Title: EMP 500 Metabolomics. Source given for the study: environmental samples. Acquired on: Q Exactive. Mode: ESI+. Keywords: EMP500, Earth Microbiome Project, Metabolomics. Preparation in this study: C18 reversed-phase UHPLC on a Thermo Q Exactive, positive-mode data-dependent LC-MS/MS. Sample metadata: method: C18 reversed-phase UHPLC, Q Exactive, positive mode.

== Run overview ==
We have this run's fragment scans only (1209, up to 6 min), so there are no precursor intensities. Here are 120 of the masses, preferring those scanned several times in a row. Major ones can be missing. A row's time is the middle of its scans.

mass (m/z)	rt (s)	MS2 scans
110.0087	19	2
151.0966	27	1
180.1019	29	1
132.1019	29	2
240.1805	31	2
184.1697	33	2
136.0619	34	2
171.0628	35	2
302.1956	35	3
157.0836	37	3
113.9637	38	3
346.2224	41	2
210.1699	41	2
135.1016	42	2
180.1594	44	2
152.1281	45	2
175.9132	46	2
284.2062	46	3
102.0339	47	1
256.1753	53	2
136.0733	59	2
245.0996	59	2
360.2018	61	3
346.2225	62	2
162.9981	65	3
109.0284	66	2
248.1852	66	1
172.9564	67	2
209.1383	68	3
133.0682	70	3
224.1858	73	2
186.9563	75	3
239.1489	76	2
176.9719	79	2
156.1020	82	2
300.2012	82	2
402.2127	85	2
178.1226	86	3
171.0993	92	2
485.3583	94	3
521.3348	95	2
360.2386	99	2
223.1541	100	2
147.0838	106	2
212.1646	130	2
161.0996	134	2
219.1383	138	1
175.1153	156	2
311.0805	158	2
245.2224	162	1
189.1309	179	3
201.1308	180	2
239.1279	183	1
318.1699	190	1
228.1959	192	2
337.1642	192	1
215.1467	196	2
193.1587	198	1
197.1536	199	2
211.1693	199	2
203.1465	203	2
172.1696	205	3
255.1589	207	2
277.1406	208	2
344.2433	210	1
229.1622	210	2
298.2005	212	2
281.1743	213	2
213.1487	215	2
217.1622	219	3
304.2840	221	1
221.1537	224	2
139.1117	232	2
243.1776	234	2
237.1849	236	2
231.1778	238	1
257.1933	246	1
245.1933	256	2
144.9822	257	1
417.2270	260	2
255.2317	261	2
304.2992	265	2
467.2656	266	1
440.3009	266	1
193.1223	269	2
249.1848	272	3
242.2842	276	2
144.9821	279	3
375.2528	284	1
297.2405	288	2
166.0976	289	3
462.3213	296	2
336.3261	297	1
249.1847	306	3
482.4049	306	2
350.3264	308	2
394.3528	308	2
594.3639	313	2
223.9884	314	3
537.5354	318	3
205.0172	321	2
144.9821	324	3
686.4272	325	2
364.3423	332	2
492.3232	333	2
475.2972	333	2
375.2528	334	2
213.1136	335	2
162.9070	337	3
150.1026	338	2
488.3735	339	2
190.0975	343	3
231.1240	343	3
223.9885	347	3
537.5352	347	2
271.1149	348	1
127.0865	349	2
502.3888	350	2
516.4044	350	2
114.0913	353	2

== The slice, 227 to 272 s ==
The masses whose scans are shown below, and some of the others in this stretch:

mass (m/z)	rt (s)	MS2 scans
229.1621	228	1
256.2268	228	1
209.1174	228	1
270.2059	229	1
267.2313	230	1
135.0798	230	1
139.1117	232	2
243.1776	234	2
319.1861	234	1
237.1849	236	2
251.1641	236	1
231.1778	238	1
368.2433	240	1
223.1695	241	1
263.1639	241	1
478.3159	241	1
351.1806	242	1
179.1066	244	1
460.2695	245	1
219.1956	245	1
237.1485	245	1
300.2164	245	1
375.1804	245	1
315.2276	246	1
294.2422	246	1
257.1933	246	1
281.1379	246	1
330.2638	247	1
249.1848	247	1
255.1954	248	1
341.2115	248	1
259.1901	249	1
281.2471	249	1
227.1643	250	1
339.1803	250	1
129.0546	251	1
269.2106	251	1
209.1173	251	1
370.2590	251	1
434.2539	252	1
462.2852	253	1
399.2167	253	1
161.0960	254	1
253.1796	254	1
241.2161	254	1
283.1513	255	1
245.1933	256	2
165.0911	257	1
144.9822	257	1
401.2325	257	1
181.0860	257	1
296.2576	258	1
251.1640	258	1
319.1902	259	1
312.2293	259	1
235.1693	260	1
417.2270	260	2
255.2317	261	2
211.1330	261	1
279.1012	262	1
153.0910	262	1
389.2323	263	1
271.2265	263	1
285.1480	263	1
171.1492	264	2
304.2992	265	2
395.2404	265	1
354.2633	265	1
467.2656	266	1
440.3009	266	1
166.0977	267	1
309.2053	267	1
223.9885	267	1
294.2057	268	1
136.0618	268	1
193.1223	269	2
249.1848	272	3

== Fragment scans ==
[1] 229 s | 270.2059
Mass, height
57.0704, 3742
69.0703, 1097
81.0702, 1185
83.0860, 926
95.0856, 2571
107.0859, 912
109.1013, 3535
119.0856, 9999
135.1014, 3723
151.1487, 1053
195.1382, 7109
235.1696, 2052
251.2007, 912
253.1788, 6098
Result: Fragment formulas: 253.1788 C15H25O3+, 195.1382 C12H19O2+, 119.0856 C9H11+. The ion is C15H28NO3+.

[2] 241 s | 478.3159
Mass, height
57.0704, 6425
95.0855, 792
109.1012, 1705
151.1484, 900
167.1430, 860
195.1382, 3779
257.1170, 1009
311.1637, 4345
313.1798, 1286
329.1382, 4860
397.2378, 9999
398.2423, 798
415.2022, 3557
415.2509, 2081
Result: Fragment formulas: 397.2378 C25H33O4+, 57.0704 C4H9+. C27H44NO6+; most likely C27H40O6 as [M+NH4]+. No structure assigned.

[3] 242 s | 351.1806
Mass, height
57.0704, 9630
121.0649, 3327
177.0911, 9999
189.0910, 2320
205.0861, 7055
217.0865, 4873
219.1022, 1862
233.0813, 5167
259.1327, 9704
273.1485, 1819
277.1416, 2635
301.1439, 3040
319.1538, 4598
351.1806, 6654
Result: Assigned ions: 259.1327 C16H19O3+, 177.0911 C11H13O2+, 57.0704 C4H9+. C19H27O6+; most likely C19H26O6 as [M+H]+. No structure assigned.

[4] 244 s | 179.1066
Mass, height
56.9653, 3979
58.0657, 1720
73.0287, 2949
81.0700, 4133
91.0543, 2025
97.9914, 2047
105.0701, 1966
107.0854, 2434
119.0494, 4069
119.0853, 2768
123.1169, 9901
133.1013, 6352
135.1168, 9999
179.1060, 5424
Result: Neutral losses: CO2 to 135.1168, CH2O2 to 133.1013, C2H4O2 to 119.0853. C11H15O2+; most likely C11H14O2 as [M+H]+. No structure assigned.

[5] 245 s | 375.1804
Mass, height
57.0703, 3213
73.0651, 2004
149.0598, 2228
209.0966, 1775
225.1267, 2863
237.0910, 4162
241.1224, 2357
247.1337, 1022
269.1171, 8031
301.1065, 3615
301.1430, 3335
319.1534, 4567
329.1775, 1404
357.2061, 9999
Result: Assigned product ions: 319.1534 C18H23O5+, 269.1171 C17H17O3+. C21H27O6+; most likely C21H26O6 as [M+H]+. No structure assigned.

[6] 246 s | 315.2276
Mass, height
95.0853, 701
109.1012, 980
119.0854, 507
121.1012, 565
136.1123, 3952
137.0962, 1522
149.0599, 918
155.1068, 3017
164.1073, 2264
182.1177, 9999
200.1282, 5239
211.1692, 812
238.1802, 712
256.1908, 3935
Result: The ion is C16H31N2O4+.

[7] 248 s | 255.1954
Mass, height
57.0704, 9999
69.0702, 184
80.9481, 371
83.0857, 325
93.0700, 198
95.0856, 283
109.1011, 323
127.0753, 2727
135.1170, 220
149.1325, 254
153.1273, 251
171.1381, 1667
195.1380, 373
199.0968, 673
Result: Peaks explained: 127.0753 C7H11O2+, 57.0704 C4H9+. The ion is C15H27O3+.

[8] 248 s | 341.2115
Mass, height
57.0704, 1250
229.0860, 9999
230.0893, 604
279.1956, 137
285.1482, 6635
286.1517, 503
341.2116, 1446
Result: Fragment formulas: 285.1482 C18H21O3+, 229.0860 C14H13O3+. The ion is C22H29O3+.

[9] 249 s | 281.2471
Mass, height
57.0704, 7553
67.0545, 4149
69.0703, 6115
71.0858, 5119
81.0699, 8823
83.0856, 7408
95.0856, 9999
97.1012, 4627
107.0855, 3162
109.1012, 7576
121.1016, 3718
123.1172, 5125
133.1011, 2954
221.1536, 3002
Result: Fragment formulas: 95.0856 C7H11+, 81.0699 C6H9+. The ion is C18H33O2+.

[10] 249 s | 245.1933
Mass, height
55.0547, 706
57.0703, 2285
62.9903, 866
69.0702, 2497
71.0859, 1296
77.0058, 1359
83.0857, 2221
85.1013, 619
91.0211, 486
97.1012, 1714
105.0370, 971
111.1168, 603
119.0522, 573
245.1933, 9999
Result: Assigned ions: 83.0857 C6H11+, 69.0702 C5H9+, 57.0703 C4H9+. C14H29OS+; most likely C14H28OS as [M+H]+. No structure assigned.

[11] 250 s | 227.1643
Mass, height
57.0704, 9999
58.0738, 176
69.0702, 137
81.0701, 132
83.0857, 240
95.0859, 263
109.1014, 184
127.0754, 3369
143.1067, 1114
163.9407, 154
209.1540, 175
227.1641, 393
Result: Assigned product ions: 127.0754 C7H11O2+, 57.0704 C4H9+. The ion is C13H23O3+.

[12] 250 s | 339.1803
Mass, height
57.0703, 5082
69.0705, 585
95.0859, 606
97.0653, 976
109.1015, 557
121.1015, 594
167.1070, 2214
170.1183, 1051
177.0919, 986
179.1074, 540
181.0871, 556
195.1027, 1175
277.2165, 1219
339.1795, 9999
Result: Assigned ions: 195.1027 C11H15O3+, 167.1070 C10H15O2+, 57.0703 C4H9+. The ion is C18H27O6+.

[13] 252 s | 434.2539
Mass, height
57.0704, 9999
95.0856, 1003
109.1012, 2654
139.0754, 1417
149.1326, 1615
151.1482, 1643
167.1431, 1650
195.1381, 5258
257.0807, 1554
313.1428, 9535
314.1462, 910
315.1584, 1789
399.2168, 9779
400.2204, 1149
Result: Fragments: 399.2168 C24H31O5+, 195.1381 C12H19O2+, 109.1012 C8H13+, 57.0704 C4H9+. C24H36NO6+; most likely C24H32O6 as [M+NH4]+. No structure assigned.

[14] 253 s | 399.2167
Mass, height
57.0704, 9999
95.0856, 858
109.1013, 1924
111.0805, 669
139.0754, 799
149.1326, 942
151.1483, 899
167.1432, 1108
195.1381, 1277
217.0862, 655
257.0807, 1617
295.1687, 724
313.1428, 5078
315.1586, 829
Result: Elutes with scan 13, and the two masses fit one molecule, C24H32O6, as [M+NH4]+ there and [M+H-H2O]+ here. The ion is then C24H31O5+.

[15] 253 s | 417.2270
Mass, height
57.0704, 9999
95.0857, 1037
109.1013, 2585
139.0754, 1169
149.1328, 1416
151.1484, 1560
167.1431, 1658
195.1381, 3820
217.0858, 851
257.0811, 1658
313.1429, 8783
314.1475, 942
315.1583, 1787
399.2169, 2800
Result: Assigned ions: 313.1429 C19H21O4+, 195.1381 C12H19O2+, 57.0704 C4H9+. The ion is C24H33O6+.

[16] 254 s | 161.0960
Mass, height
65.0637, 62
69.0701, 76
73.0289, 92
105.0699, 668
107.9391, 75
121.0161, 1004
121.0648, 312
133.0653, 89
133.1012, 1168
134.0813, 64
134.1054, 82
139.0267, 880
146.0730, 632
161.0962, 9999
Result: The ion is C11H13O+.

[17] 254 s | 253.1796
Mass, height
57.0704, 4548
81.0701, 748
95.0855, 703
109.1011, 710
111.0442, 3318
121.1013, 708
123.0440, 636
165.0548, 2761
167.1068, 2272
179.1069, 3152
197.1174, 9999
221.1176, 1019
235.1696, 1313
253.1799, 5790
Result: Fragments: 197.1174 C11H17O3+, 111.0442 C6H7O2+, 57.0704 C4H9+. C15H25O3+; most likely C15H24O3 as [M+H]+. No structure assigned.

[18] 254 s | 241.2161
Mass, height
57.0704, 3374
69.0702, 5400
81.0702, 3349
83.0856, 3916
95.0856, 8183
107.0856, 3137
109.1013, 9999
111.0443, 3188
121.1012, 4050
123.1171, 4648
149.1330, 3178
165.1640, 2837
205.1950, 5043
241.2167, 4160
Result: Assigned product ions: 205.1950 C15H25+, 109.1013 C8H13+, 95.0856 C7H11+, 69.0702 C5H9+. The ion is C15H29O2+.

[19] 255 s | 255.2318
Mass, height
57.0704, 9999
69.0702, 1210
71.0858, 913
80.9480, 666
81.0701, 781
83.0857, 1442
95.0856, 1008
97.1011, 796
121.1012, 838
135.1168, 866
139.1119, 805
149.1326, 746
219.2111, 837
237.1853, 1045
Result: Fragments: 83.0857 C6H11+, 69.0702 C5H9+, 57.0704 C4H9+. The ion is C16H31O2+.

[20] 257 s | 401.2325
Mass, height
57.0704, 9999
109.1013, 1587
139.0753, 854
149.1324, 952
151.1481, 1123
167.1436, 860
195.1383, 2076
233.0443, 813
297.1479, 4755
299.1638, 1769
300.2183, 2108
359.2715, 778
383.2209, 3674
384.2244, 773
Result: Fragment formulas: 383.2209 C24H31O4+, 299.1638 C19H23O3+, 297.1479 C19H21O3+, 195.1383 C12H19O2+, 109.1013 C8H13+, 57.0704 C4H9+. The ion is C24H33O5+.

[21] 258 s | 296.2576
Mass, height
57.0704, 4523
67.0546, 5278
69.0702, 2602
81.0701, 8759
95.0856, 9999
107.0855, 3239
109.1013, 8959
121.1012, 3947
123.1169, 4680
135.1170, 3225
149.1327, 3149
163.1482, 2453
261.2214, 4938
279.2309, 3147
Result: Assigned product ions: 109.1013 C8H13+, 95.0856 C7H11+. The ion is C18H34NO2+.

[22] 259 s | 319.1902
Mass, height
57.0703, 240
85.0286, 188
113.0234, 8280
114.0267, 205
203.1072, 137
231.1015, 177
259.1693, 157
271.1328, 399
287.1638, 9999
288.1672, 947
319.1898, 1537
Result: Assigned product ions: 287.1638 C18H23O3+, 113.0234 C5H5O3+. C19H27O4+; most likely C19H26O4 as [M+H]+. No structure assigned.
Structure candidates for C19H26O4 [M+H]+, most likely first: COC(=O)C=CC(=O)c1cc(C(C)(C)C)c(O)c(C(C)(C)C)c1 (in silico), p=16%; something else, p=84%

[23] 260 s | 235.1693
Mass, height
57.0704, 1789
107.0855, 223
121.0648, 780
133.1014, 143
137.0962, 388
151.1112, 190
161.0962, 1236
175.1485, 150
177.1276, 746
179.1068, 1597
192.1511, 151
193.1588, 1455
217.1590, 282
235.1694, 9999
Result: Fragments: 193.1588 C13H21O+, 179.1068 C11H15O2+, 57.0704 C4H9+. The ion is C15H23O2+.

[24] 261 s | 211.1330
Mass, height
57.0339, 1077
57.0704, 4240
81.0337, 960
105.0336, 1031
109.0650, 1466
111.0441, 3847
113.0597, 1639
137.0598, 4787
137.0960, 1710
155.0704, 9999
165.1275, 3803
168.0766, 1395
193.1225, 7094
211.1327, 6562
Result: Peaks explained: 193.1225 C12H17O2+, 155.0704 C8H11O3+, 137.0598 C8H9O2+, 57.0704 C4H9+. The ion is C12H19O3+.

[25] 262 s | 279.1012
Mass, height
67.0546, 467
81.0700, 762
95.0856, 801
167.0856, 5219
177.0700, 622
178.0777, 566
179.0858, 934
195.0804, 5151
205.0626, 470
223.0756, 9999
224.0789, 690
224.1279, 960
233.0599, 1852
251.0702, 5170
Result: Fragments: 251.0702 C16H11O3+, 233.0599 C16H9O2+, 223.0756 C15H11O2+, 195.0804 C14H11O+, 179.0858 C14H11+, 167.0856 C13H11+. C18H15O3+; most likely C18H14O3 as [M+H]+. No structure assigned.
Structure candidates for C18H14O3 [M+H]+, most likely first: 2-ethoxy-3-phenylnaphthalene-1,4-dione, CCOC1=C(c2ccccc2)C(=O)c2ccccc2C1=O, p=34%; 2-ethoxy-6-phenylnaphthalene-1,4-dione, CCOC1=CC(=O)c2cc(-c3ccccc3)ccc2C1=O, p=12%; 2-(4-ethoxyphenyl)naphthalene-1,4-dione, CCOc1ccc(C2=CC(=O)c3ccccc3C2=O)cc1, p=5%; 2-ethoxy-5-phenylnaphthalene-1,4-dione, CCOC1=CC(=O)c2c(cccc2-c2ccccc2)C1=O, p=3%; something else, p=46%

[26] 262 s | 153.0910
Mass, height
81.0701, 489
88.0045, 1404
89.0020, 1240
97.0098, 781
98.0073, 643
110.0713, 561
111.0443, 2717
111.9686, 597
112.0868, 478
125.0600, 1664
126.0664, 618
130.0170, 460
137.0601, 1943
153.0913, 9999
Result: Fragments: 137.0601 C8H9O2+, 125.0600 C7H9O2+, 111.0443 C6H7O2+. The ion is C9H13O2+.

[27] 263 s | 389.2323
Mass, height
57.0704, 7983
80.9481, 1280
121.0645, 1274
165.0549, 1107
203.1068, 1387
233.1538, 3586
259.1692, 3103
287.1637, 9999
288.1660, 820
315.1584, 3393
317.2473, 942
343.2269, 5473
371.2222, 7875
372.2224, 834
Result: Fragment formulas: 371.2222 C23H31O4+, 343.2269 C22H31O3+, 315.1584 C19H23O4+, 287.1637 C18H23O3+, 233.1538 C15H21O2+, 57.0704 C4H9+. The ion is C23H33O5+.

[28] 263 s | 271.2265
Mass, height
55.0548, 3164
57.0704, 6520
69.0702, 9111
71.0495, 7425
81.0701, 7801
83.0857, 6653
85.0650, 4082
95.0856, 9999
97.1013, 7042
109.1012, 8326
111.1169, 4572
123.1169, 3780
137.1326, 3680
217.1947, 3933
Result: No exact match. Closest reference: FA 18:2;O ([M+H]+ 297.2424), shifted by -26.0157 (-C2H2). Formula C16H30O3, [M+H]+. Reads as C2H2 fewer. The link is tentative.

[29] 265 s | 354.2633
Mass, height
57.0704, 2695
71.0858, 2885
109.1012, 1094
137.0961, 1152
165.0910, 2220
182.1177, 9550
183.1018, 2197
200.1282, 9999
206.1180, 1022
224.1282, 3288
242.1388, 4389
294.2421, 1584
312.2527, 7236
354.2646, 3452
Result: The ion is C20H36NO4+.

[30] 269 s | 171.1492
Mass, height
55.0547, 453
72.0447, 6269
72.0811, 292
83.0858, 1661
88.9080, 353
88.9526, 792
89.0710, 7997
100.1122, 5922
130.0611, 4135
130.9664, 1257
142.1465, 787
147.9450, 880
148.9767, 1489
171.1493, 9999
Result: C9H19N2O+; most likely C9H18N2O as [M+H]+. No structure assigned.

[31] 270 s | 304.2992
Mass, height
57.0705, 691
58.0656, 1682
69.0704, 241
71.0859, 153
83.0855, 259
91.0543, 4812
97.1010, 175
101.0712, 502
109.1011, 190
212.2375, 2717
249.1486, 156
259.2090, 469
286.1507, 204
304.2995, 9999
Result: [M]+ of C21H38N: Benzododecinium, CCCCCCCCCCCC[N+](C)(C)Cc1ccccc1, or an isomer much like it.

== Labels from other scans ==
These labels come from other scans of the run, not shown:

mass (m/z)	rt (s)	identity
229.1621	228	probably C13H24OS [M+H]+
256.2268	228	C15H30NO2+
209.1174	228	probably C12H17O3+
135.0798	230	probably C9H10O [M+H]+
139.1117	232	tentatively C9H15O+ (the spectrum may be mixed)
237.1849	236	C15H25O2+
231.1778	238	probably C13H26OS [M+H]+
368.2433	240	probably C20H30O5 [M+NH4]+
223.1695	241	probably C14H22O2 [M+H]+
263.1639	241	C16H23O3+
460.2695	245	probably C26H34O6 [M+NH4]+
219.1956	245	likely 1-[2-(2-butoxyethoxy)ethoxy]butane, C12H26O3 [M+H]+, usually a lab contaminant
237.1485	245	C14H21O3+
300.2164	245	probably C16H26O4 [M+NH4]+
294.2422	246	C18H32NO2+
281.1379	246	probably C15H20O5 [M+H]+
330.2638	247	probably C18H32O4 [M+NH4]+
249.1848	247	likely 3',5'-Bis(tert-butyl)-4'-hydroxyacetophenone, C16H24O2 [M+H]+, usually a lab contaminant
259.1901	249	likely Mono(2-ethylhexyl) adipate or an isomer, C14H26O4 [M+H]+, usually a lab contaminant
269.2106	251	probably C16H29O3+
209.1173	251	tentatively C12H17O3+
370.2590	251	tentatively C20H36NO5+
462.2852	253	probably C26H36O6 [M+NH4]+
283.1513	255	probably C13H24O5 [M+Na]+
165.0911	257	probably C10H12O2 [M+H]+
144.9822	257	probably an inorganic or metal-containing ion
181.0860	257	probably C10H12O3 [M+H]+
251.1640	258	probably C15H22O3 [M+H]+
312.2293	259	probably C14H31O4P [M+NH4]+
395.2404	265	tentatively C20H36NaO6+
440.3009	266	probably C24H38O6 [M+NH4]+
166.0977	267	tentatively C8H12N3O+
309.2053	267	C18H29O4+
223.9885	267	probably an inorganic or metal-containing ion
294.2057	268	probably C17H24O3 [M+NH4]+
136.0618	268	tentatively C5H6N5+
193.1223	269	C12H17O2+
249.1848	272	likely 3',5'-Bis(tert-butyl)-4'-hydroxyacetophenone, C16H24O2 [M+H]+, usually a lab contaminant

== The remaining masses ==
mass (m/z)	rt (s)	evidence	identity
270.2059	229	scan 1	C15H28NO3+
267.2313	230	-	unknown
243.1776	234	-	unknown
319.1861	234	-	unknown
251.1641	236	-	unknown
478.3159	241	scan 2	probably C27H40O6 [M+NH4]+
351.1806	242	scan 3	probably C19H26O6 [M+H]+
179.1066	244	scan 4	probably C11H14O2 [M+H]+
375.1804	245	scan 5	probably C21H26O6 [M+H]+
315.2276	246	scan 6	C16H31N2O4+
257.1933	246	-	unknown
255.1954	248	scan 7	C15H27O3+
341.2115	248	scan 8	C22H29O3+
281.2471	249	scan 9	C18H33O2+
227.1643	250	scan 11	C13H23O3+
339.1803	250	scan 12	C18H27O6+
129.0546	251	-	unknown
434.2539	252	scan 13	probably C24H32O6 [M+NH4]+
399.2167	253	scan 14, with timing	probably [M+H-H2O]+ of the molecule that gives 434.2539 (C24H32O6)
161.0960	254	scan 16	C11H13O+
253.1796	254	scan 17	probably C15H24O3 [M+H]+
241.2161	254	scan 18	C15H29O2+
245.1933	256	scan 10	probably C14H28OS [M+H]+
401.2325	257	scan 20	C24H33O5+
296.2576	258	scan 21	C18H34NO2+
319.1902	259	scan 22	probably C19H26O4 [M+H]+
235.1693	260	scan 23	C15H23O2+
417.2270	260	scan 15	C24H33O6+
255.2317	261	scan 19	C16H31O2+
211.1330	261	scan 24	C12H19O3+
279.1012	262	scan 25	probably C18H14O3 [M+H]+
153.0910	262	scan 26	C9H13O2+
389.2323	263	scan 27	C23H33O5+
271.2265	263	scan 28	probably C16H30O3 [M+H]+
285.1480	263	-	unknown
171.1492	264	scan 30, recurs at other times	probably C9H18N2O [M+H]+ (perhaps background, or a peak's tail)
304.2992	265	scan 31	Benzododecinium or an isomer, C21H38N [M]+, usually a lab contaminant
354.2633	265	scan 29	C20H36NO4+
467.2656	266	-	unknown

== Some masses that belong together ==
- At 252 s, 2 masses probably come from one molecule, C24H32O6: 434.2539 [M+NH4]+ and 399.2167 [M+H-H2O]+.